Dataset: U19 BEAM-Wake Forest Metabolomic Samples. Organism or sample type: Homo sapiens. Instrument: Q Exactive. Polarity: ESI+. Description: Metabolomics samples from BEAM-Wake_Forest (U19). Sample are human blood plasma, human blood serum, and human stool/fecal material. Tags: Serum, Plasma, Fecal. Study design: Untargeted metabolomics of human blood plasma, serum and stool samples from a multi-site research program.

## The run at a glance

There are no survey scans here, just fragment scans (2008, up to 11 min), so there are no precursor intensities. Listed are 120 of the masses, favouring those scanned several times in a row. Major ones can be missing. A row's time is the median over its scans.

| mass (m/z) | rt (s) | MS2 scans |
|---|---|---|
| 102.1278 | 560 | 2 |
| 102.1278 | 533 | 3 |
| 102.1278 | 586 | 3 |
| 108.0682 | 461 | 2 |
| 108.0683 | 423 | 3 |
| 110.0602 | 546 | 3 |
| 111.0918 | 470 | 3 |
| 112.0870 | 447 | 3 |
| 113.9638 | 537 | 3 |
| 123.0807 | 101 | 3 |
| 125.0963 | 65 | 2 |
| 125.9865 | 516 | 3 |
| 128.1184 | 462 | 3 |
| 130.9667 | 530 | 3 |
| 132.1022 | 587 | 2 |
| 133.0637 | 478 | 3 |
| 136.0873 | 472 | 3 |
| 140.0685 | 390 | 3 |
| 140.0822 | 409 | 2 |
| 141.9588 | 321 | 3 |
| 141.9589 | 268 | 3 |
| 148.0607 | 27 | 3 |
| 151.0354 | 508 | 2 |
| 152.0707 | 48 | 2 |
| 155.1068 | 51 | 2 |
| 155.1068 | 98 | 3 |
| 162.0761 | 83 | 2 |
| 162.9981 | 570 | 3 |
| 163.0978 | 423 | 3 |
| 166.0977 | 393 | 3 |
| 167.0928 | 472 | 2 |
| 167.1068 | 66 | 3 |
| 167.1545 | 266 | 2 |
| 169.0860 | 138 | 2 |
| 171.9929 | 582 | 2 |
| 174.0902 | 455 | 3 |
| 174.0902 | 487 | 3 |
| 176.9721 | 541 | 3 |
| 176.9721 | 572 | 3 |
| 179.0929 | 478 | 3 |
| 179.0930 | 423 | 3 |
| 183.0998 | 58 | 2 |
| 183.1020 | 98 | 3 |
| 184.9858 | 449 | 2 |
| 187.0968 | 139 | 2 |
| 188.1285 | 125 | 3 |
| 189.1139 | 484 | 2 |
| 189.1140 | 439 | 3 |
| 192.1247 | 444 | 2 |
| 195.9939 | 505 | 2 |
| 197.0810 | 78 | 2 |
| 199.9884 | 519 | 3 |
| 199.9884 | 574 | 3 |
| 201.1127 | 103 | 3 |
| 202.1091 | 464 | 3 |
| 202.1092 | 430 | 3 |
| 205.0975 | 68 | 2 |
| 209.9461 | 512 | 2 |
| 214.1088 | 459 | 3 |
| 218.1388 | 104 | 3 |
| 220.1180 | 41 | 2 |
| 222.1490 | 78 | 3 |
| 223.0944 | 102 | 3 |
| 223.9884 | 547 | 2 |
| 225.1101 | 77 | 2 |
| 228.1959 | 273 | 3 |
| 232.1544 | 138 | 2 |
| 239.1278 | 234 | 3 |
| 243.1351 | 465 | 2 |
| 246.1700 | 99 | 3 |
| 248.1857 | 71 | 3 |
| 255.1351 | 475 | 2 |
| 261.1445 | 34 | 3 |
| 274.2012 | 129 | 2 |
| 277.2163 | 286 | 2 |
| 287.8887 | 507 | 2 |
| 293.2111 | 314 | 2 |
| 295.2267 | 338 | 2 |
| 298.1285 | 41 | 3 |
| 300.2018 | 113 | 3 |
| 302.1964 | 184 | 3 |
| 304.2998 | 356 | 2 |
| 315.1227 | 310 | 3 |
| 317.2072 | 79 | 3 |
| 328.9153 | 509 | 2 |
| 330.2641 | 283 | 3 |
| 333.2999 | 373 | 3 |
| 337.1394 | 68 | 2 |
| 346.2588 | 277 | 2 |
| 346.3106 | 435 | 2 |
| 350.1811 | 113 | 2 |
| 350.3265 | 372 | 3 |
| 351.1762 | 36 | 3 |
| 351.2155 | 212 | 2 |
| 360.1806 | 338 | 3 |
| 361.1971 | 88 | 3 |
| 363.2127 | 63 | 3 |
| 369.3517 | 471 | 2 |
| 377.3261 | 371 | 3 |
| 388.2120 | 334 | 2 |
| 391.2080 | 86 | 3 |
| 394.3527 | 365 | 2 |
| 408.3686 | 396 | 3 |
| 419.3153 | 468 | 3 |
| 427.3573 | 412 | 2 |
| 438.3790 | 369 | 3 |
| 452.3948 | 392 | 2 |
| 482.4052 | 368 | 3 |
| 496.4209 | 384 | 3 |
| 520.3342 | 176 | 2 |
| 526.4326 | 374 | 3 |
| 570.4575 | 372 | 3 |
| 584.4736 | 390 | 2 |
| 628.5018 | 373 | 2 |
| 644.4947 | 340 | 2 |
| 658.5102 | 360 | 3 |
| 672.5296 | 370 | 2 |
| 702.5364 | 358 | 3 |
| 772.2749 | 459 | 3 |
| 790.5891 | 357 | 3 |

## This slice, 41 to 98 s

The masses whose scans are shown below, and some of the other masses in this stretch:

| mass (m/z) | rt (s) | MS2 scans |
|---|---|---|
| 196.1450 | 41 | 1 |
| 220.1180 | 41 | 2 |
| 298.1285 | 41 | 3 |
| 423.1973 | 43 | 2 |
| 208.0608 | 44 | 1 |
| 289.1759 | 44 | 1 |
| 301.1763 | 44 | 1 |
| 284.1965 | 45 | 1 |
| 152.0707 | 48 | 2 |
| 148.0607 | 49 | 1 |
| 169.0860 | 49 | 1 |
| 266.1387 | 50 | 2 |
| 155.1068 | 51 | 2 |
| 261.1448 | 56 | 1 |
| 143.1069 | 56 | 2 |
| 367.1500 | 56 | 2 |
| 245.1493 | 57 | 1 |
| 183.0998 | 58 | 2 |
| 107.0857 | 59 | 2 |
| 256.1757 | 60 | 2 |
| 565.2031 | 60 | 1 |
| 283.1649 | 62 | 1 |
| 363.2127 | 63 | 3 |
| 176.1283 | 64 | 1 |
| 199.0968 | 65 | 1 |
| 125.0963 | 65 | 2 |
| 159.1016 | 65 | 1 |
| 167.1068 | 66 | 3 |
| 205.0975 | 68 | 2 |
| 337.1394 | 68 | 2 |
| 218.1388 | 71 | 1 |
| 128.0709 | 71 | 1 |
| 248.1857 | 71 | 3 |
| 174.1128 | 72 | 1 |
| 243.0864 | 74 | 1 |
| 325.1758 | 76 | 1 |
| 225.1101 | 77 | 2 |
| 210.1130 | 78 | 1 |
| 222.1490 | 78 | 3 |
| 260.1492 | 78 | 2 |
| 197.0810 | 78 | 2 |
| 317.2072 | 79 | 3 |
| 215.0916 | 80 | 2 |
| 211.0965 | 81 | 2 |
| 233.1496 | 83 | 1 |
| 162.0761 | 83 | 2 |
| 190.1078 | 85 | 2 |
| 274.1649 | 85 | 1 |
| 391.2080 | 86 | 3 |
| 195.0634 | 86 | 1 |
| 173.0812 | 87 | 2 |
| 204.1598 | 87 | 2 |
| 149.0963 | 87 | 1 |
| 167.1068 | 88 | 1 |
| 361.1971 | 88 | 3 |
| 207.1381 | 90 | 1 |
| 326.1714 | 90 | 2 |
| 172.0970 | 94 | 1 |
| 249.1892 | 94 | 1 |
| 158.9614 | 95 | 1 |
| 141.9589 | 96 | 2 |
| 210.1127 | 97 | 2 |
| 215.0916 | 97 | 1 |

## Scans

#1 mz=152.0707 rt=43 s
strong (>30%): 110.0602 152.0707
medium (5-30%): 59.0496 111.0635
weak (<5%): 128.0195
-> Composition C8H10NO2+; not identified further. (p = 1.00). Class: Phenols.
Assigned peaks: 152.0707: precursor; 110.0602: C6H8NO+ loss of C2H2O; 59.0496: C3H7O+ loss of C5H3NO

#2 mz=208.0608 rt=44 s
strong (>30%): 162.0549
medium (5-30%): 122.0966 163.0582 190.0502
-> Likely formula C10H9NO4 ([M+H]+, ion C10H10NO4+). (p = 0.90).
Assigned peaks: 190.0502: C10H8NO3+ loss of H2O; 162.0549: C9H8NO2+ loss of CH2O2

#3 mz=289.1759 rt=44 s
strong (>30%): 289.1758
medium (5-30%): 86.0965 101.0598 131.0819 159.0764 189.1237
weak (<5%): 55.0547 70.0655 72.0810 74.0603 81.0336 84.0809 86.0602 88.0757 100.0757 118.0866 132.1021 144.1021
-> Composition C13H25N2O5+; not identified further. (p = 0.93).
Assigned peaks: 289.1758: precursor; 189.1237: C8H17N2O3+; 159.0764: C6H11N2O3+; 144.1021: C7H14NO2+; 132.1021: C6H14NO2+; 131.0819: C5H11N2O2+; 118.0866: C5H12NO2+; 101.0598: C5H9O2+; 100.0757: C5H10NO+; 88.0757: C4H10NO+; 86.0965: C5H12N+; 86.0602: C4H8NO+; 84.0809: C5H10N+; 81.0336: C5H5O+; 74.0603: C3H8NO+; 72.0810: C4H10N+; 70.0655: C4H8N+; 55.0547: C4H7+

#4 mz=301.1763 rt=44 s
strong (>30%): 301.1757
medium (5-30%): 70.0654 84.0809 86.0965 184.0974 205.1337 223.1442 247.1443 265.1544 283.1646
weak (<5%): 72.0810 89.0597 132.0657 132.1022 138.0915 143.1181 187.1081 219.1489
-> Composition C14H25N2O5+; not identified further. (p = 0.98).
Assigned peaks: 301.1757: precursor; 283.1646: C14H23N2O4+ loss of H2O; 265.1544: C14H21N2O3+ loss of 2 H2O; 247.1443: C14H19N2O2+ loss of 3 H2O; 223.1442: C12H19N2O2+ loss of C2H6O3; 219.1489: C13H19N2O+; 205.1337: C12H17N2O+; 187.1081: C8H15N2O3+; 184.0974: C9H14NO3+; 143.1181: C7H15N2O+; 138.0915: C8H12NO+; 132.1022: C6H14NO2+; 132.0657: C5H10NO3+; 89.0597: C4H9O2+; 86.0965: C5H12N+; 84.0809: C5H10N+; 72.0810: C4H10N+; 70.0654: C4H8N+
Structure candidates for C14H24N2O5 [M+H]+, most likely first: CC12CN3CC(C)(CN(C1)C3C(O)C(O)C(O)CO)C2=O: 0.18; not listed: 0.82

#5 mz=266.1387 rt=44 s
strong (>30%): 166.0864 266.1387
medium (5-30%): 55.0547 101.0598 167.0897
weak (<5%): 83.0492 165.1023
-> Tentative composition C14H20NO4+. (p = 0.83).
Assigned peaks: 266.1387: precursor; 166.0864: C9H12NO2+; 101.0598: C5H9O2+; 83.0492: C5H7O+; 55.0547: C4H7+

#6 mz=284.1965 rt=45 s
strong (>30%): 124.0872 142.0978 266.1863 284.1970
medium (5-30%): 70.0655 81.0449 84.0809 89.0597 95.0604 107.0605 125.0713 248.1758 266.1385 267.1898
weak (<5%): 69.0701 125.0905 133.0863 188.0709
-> Likely formula C14H25N3O3 ([M+H]+, ion C14H26N3O3+). (p = 0.88).
Assigned peaks: 284.1970: precursor; 266.1863: C14H24N3O2+ loss of H2O; 248.1758: C14H22N3O+ loss of 2 H2O; 142.0978: C6H12N3O+; 125.0713: C6H9N2O+; 124.0872: C6H10N3+; 107.0605: C6H7N2+; 95.0604: C5H7N2+; 84.0809: C5H10N+; 81.0449: C4H5N2+; 70.0655: C4H8N+; 69.0701: C5H9+
Structure candidates for C14H25N3O3 [M+H]+, most likely first: CCCCCC(O)CC(=O)NC(CO)Cc1cnc[nH]1 (in silico): 0.06; O=C(CCCCCCCO)NC(CO)Cc1cnc[nH]1 (in silico): 0.03; CCC(O)CCCCC(=O)NC(CO)Cc1cnc[nH]1 (in silico): 0.03; not listed: 0.88

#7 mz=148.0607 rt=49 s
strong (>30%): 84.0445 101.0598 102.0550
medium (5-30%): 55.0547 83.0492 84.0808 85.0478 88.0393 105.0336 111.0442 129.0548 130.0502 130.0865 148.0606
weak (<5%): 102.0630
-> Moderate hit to glutamic acid, NC(CCC(=O)O)C(=O)O; C5H9NO4 as [M+H]+. The formula is firmer than the structure. Class: Carboxylic acids and derivatives.
Assigned peaks: 148.0606: precursor; 130.0502: C5H8NO3+ loss of H2O; 102.0550: C4H8NO2+ loss of CH2O2; 84.0445: C4H6NO+ loss of CH2O2 + H2O

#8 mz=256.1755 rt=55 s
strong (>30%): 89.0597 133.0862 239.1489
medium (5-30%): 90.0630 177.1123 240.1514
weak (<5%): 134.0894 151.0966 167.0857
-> [M+NH4]+ of C10H22O6: pentaethylene glycol, OCCOCCOCCOCCOCCO. (p = 0.91). Class: Organooxygen compounds.
Assigned peaks: 239.1489: C10H23O6+ loss of NH3; 177.1123: C8H17O4+ (piece *CCOCCOCCOCCO); 151.0966: C6H15O4+ (piece *OCCOCCOCCO); 133.0862: C6H13O3+ (piece *CCOCCOCCO); 89.0597: C4H9O2+ (piece *CCOCCO)
Structure candidates for C10H22O6 [M+NH4]+, most likely first: pentaethylene glycol, OCCOCCOCCOCCOCCO: 0.91; not listed: 0.09

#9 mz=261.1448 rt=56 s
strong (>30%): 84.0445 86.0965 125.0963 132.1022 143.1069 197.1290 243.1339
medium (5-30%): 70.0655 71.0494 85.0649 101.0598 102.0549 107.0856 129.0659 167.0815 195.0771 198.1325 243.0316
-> Likely formula C11H20N2O5 ([M+H]+, ion C11H21N2O5+). (p = 0.94). Class: Carboxylic acids and derivatives.
Assigned peaks: 243.1339: C11H19N2O4+ loss of H2O; 197.1290: C10H17N2O2+ loss of CH2O2 + H2O; 195.0771: C9H11N2O3+; 167.0815: C8H11N2O2+; 143.1069: C8H15O2+; 132.1022: C6H14NO2+; 129.0659: C5H9N2O2+; 125.0963: C8H13O+; 107.0856: C8H11+; 102.0549: C4H8NO2+; 101.0598: C5H9O2+; 86.0965: C5H12N+; 85.0649: C5H9O+; 84.0445: C4H6NO+; 71.0494: C4H7O+; 70.0655: C4H8N+

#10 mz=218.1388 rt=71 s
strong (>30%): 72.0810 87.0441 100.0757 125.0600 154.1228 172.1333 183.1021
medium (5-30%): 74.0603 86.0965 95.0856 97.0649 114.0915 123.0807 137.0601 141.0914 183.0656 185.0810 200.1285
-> Composition C10H20NO4+; not identified further. (p = 1.00). Class: Carboxylic acids and derivatives.
Assigned peaks: 200.1285: C10H18NO3+ loss of H2O; 183.1021: C10H15O3+ loss of H2O + NH3; 172.1333: C9H18NO2+ loss of CH2O2; 154.1228: C9H16NO+ loss of CH2O2 + H2O; 141.0914: C8H13O2+ loss of C2H7NO2; 137.0601: C8H9O2+; 125.0600: C7H9O2+; 123.0807: C8H11O+; 114.0915: C6H12NO+; 100.0757: C5H10NO+; 97.0649: C6H9O+; 95.0856: C7H11+; 87.0441: C4H7O2+; 86.0965: C5H12N+; 74.0603: C3H8NO+; 72.0810: C4H10N+

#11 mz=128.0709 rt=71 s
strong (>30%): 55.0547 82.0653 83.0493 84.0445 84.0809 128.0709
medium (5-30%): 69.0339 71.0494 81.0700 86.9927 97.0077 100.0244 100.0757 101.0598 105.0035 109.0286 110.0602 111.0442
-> Composition C6H10NO2+; not identified further. (p = 1.00).
Assigned peaks: 128.0709: precursor; 111.0442: C6H7O2+ loss of NH3; 110.0602: C6H8NO+ loss of H2O; 101.0598: C5H9O2+ loss of HCN; 100.0757: C5H10NO+ loss of CO; 84.0809: C5H10N+ loss of CO2; 84.0445: C4H6NO+ loss of C2H4O; 83.0493: C5H7O+ loss of CH3NO; 82.0653: C5H8N+ loss of CH2O2; 71.0494: C4H7O+ loss of C2H3NO; 69.0339: C4H5O+ loss of C2H5NO; 55.0547: C4H7+ loss of C2H3NO2

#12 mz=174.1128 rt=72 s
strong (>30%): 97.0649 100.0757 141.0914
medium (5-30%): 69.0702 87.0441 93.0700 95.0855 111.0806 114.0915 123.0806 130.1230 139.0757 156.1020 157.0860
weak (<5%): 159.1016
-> Composition C8H16NO3+; not identified further. (p = 0.94).
Assigned peaks: 157.0860: C8H13O3+ loss of NH3; 156.1020: C8H14NO2+ loss of H2O; 139.0757: C8H11O2+ loss of H2O + NH3; 130.1230: C7H16NO+ loss of CO2; 114.0915: C6H12NO+ loss of C2H4O2; 111.0806: C7H11O+ loss of CH5NO2; 100.0757: C5H10NO+ loss of C3H6O2; 97.0649: C6H9O+ loss of C2H7NO2; 95.0855: C7H11+ loss of CH5NO3; 93.0700: C7H9+; 87.0441: C4H7O2+ loss of C4H9NO; 69.0702: C5H9+

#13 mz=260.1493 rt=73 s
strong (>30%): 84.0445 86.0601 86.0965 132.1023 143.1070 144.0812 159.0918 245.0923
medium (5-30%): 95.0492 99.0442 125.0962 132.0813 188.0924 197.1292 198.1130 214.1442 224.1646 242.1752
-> Likely formula C12H21NO5 ([M+H]+, ion C12H22NO5+). (p = 0.94). Class: Carboxylic acids and derivatives.
Assigned peaks: 214.1442: C11H20NO3+ loss of CH2O2; 198.1130: C10H16NO3+ loss of C2H6O2; 188.0924: C8H14NO4+ loss of C4H8O; 144.0812: C10H10N+; 143.1070: C8H15O2+; 132.1023: C6H14NO2+; 132.0813: C9H10N+; 125.0962: C8H13O+; 99.0442: C5H7O2+; 95.0492: C6H7O+; 86.0965: C5H12N+; 86.0601: C4H8NO+; 84.0445: C4H6NO+

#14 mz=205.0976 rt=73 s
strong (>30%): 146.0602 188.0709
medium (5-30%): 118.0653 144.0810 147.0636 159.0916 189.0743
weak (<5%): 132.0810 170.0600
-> [M+H]+, C11H12N2O2, NC(Cc1c[nH]c2ccccc12)C(=O)O, Tryptophan [level 2] Alternative with the same formula: O=C(O)CNCc1c[nH]c2ccccc12. Class: Organoheterocyclic compounds > Indoles and derivatives.
Assigned peaks: 188.0709: C11H10NO2+ loss of NH3; 170.0600: C11H8NO+ loss of H2O + NH3; 159.0916: C10H11N2+ loss of CH2O2; 146.0602: C9H8NO+ loss of C2H5NO; 144.0810: C10H10N+ loss of CH3NO2; 132.0810: C9H10N+ loss of C2H3NO2; 118.0653: C8H8N+ loss of C3H5NO2

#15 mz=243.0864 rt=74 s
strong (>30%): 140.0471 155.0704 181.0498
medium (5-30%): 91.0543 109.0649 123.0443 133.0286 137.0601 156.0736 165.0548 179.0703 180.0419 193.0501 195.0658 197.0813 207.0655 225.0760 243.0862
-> Likely formula C11H14O6 ([M+H]+, ion C11H15O6+). (p = 0.98). Class: Organooxygen compounds.
Assigned peaks: 243.0862: precursor; 225.0760: C11H13O5+ loss of H2O; 207.0655: C11H11O4+ loss of 2 H2O; 197.0813: C10H13O4+ loss of CH2O2; 195.0658: C10H11O4+ loss of CH4O2; 193.0501: C10H9O4+; 181.0498: C9H9O4+ loss of C2H6O2; 179.0703: C10H11O3+ loss of CH2O2 + H2O; 165.0548: C9H9O3+ loss of C2H6O3; 155.0704: C8H11O3+ loss of C3H4O3; 140.0471: C7H8O3+•; 137.0601: C8H9O2+; 133.0286: C8H5O2+; 123.0443: C7H7O2+; 109.0649: C7H9O+; 91.0543: C7H7+
Structure candidates for C11H14O6 [M+H]+, most likely first: 2,3-dihydroxy-1-(4-hydroxy-3,5-dimethoxyphenyl)propan-1-one, COc1cc(C(=O)C(O)CO)cc(OC)c1O: 0.48; methyl 2-hydroxy-2-(4-hydroxy-3,5-dimethoxyphenyl)acetate, COC(=O)C(O)c1cc(OC)c(O)c(OC)c1: 0.04; not listed: 0.48

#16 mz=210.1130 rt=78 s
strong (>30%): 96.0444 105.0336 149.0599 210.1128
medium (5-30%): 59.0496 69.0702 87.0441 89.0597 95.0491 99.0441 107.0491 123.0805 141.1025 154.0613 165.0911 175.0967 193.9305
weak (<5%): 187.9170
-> Composition C11H16NO3+; not identified further. (p = 0.96).
Assigned peaks: 210.1128: precursor; 165.0911: C10H13O2+ loss of CH3NO; 149.0599: C9H9O2+ loss of C2H7NO; 123.0805: C8H11O+ loss of C3H5NO2; 107.0491: C7H7O+; 105.0336: C7H5O+; 99.0441: C5H7O2+; 96.0444: C5H6NO+; 95.0491: C6H7O+; 87.0441: C4H7O2+; 69.0702: C5H9+; 59.0496: C3H7O+
Structure candidates for C11H15NO3 [M+H]+, most likely first: N,N-bis(2-hydroxyethyl)benzamide, O=C(c1ccccc1)N(CCO)CCO: 0.22; not listed: 0.78

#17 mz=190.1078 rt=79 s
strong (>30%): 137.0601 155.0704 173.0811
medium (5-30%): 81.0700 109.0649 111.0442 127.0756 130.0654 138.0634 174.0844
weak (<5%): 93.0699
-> Likely formula C8H12O4 ([M+NH4]+, ion C8H16NO4+). (p = 0.96).
Assigned peaks: 173.0811: C8H13O4+ loss of NH3; 155.0704: C8H11O3+ loss of H2O + NH3; 137.0601: C8H9O2+ loss of 2 H2O + NH3; 127.0756: C7H11O2+ loss of CH5NO2; 111.0442: C6H7O2+; 109.0649: C7H9O+; 93.0699: C7H9+; 81.0700: C6H9+

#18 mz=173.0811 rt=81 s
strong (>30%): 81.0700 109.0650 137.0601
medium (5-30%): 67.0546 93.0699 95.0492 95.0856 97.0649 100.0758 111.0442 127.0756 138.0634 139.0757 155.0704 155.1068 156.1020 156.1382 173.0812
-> Composition C8H13O4+; not identified further. (p = 1.00).
Assigned peaks: 173.0812: precursor; 155.0704: C8H11O3+ loss of H2O; 137.0601: C8H9O2+ loss of 2 H2O; 127.0756: C7H11O2+ loss of CH2O2; 111.0442: C6H7O2+ loss of C2H6O2; 109.0650: C7H9O+ loss of CH2O2 + H2O; 97.0649: C6H9O+ loss of C2H4O3; 95.0856: C7H11+ loss of CH2O4; 95.0492: C6H7O+ loss of C2H6O3; 93.0699: C7H9+ loss of CH4O4; 81.0700: C6H9+ loss of C2H4O4; 67.0546: C5H7+

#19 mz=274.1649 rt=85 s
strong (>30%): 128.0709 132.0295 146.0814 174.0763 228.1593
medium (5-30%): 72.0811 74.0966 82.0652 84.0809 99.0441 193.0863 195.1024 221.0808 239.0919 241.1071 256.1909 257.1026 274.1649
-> Composition C13H24NO5+; not identified further. (p = 0.97). Class: Carboxylic acids and derivatives.
Assigned peaks: 274.1649: precursor; 228.1593: C12H22NO3+ loss of CH2O2; 195.1024: C11H15O3+; 193.0863: C11H13O3+; 174.0763: C7H12NO4+; 146.0814: C6H12NO3+; 132.0295: C4H6NO4+; 128.0709: C6H10NO2+; 99.0441: C5H7O2+; 84.0809: C5H10N+; 82.0652: C5H8N+; 74.0966: C4H12N+; 72.0811: C4H10N+

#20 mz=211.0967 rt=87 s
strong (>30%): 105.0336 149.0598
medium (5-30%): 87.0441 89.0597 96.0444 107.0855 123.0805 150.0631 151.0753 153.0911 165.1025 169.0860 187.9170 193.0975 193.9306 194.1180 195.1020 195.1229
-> Composition C11H15O4+; not identified further. (p = 0.99).
Assigned peaks: 169.0860: C9H13O3+ loss of C2H2O; 153.0911: C9H13O2+ loss of C2H2O2; 151.0753: C9H11O2+ loss of C2H4O2; 149.0598: C9H9O2+ loss of C2H6O2; 123.0805: C8H11O+ loss of C3H4O3; 107.0855: C8H11+; 105.0336: C7H5O+; 89.0597: C4H9O2+; 87.0441: C4H7O2+
Structure candidates for C11H14O4 [M+H]+, most likely first: 2-(2-Hydroxyethoxy)ethyl benzoate, O=C(OCCOCCO)c1ccccc1: 0.19; spiro[1,3-dioxolane-2,9'-bicyclo[3.3.1]nonane]-3',7'-dione, O=C1CC2CC(=O)CC(C1)C21OCCO1: 0.03; not listed: 0.78

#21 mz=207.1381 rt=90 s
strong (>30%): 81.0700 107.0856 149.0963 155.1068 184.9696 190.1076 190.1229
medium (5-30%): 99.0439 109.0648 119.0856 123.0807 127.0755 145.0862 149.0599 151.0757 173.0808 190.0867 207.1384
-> Composition C13H19O2+; not identified further. (p = 0.98).
Assigned peaks: 207.1384: precursor; 155.1068: C9H15O2+ loss of C4H4; 151.0757: C9H11O2+ loss of C4H8; 149.0963: C10H13O+ loss of C3H6O; 149.0599: C9H9O2+ loss of C4H10; 127.0755: C7H11O2+ loss of C6H8; 123.0807: C8H11O+ loss of C5H8O; 119.0856: C9H11+ loss of C4H8O2; 109.0648: C7H9O+ loss of C6H10O; 107.0856: C8H11+; 99.0439: C5H7O2+; 81.0700: C6H9+
Structure candidates for C13H18O2 [M+H]+, most likely first: CC1=CCC2(O1)C(C)=CC(=O)CC2(C)C: 0.21; 4-Oxo-b-ionone, CC(=O)C=CC1=C(C)C(=O)CCC1(C)C: 0.04; Nectriatone B, CC(=O)C=CC1(C)C(C)C=CC(=O)C1C: 0.04; not listed: 0.71

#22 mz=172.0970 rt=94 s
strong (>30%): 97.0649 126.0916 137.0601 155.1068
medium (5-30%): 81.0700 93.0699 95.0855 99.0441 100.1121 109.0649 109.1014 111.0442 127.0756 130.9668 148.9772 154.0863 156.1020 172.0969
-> Likely formula C8H13NO3 ([M+H]+, ion C8H14NO3+). (p = 0.84).
Assigned peaks: 172.0969: precursor; 154.0863: C8H12NO2+ loss of H2O; 137.0601: C8H9O2+ loss of H2O + NH3; 127.0756: C7H11O2+ loss of CH3NO; 126.0916: C7H12NO+ loss of CH2O2; 111.0442: C6H7O2+ loss of C2H7NO; 109.0649: C7H9O+ loss of CH5NO2; 100.1121: C6H14N+ loss of C2O3; 99.0441: C5H7O2+ loss of C3H7NO; 97.0649: C6H9O+ loss of C2H5NO2; 95.0855: C7H11+ loss of CH3NO3; 93.0699: C7H9+ loss of CH5NO3; 81.0700: C6H9+ loss of C2H5NO3
Structure candidates for C8H13NO3 [M+H]+, most likely first: 2-hexenoylglycine, CCCC=CC(=O)C(N)C(=O)O: 0.21; not listed: 0.79

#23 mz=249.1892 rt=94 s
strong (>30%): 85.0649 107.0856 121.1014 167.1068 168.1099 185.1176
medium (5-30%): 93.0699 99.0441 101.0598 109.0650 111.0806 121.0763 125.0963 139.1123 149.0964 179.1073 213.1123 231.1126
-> Unassigned.

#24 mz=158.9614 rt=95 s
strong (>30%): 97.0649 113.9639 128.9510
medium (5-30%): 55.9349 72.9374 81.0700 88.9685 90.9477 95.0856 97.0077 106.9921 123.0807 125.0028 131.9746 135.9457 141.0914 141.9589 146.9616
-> Reads as salt cluster ion. (p = 0.80)

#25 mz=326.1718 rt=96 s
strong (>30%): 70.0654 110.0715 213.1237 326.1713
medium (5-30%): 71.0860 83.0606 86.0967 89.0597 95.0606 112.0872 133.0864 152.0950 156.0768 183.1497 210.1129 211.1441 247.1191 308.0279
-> Likely formula C15H23N3O5 ([M+H]+, ion C15H24N3O5+). (p = 0.74).
Assigned peaks: 326.1713: precursor; 213.1237: C10H17N2O3+; 211.1441: C11H19N2O2+; 210.1129: C11H16NO3+; 183.1497: C10H19N2O+; 156.0768: C6H10N3O2+; 152.0950: C8H12N2O+•; 133.0864: C6H13O3+; 112.0872: C5H10N3+; 110.0715: C5H8N3+; 95.0606: C5H7N2+; 89.0597: C4H9O2+; 86.0967: C5H12N+; 83.0606: C4H7N2+; 71.0860: C5H11+; 70.0654: C4H8N+

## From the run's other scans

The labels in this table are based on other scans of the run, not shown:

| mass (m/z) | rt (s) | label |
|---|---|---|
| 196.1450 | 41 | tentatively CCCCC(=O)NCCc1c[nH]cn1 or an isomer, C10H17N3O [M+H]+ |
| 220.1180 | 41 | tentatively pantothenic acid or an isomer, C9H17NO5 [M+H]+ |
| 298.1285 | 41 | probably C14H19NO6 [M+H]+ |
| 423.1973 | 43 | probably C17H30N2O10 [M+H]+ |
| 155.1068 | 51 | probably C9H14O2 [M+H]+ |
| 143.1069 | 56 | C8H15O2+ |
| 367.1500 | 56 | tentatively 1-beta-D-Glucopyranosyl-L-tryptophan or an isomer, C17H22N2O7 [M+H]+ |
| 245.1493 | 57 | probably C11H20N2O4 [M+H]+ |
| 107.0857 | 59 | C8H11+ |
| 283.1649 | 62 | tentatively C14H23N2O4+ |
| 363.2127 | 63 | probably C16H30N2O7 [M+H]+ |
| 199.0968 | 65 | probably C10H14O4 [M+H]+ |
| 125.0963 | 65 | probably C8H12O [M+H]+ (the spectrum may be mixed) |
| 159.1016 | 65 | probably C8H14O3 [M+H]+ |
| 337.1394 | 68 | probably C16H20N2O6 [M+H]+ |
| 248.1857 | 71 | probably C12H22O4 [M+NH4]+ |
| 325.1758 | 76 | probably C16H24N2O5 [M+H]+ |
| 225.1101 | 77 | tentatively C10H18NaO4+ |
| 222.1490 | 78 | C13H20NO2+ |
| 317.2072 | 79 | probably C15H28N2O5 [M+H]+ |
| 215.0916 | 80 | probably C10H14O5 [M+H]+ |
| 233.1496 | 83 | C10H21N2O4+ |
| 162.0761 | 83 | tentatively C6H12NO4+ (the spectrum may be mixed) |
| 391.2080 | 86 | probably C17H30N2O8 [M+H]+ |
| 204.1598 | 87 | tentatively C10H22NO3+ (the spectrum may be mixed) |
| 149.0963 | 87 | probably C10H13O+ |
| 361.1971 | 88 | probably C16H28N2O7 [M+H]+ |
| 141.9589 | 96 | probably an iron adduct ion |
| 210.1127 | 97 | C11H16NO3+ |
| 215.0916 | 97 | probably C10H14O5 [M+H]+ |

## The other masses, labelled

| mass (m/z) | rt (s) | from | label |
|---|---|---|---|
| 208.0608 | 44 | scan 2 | probably C10H9NO4 [M+H]+ |
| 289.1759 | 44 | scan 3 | C13H25N2O5+ |
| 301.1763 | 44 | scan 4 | C14H25N2O5+ |
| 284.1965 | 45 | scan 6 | probably C14H25N3O3 [M+H]+ |
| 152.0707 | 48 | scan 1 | C8H10NO2+ |
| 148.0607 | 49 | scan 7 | tentatively glutamic acid or an isomer, C5H9NO4 [M+H]+ |
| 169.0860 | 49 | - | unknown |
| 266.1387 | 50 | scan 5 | tentatively C14H20NO4+ |
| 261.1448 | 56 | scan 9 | probably C11H20N2O5 [M+H]+ |
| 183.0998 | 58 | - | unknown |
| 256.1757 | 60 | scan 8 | pentaethylene glycol, C10H22O6 [M+NH4]+, usually a lab contaminant |
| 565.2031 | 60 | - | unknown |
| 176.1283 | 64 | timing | probably [M+NH4]+ of the molecule that gives 159.1016 (C8H14O3) |
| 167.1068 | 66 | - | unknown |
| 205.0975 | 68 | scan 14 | putatively Tryptophan or an isomer, C11H12N2O2 [M+H]+ |
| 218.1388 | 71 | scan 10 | C10H20NO4+ |
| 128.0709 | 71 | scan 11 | C6H10NO2+ |
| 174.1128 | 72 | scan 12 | C8H16NO3+ |
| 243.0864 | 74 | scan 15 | probably C11H14O6 [M+H]+ |
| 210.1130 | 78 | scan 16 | C11H16NO3+ |
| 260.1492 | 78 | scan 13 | probably C12H21NO5 [M+H]+ |
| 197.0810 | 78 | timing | probably [M+H-H2O]+ of the molecule that gives 215.0916 (C10H14O5) |
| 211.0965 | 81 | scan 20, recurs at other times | C11H15O4+ (perhaps background, or a peak's tail) |
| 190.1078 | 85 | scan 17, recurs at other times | probably C8H12O4 [M+NH4]+ (perhaps background, or a peak's tail) |
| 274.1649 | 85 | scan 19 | C13H24NO5+ |
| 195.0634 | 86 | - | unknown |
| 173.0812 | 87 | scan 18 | C8H13O4+ |
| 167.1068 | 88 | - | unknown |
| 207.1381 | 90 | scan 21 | C13H19O2+ |
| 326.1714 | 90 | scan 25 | probably C15H23N3O5 [M+H]+ |
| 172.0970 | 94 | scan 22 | probably C8H13NO3 [M+H]+ |
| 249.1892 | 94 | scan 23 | unknown |
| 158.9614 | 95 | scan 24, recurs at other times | probably a salt cluster ion (perhaps background, or a peak's tail) |

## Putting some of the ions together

- At 65 s, 2 masses probably come from one molecule, C8H14O3: 159.1016 [M+H]+ and 176.1283 [M+NH4]+.
- At 80 s, 2 masses probably come from one molecule, C10H14O5: 215.0916 [M+H]+ and 197.0810 [M+H-H2O]+.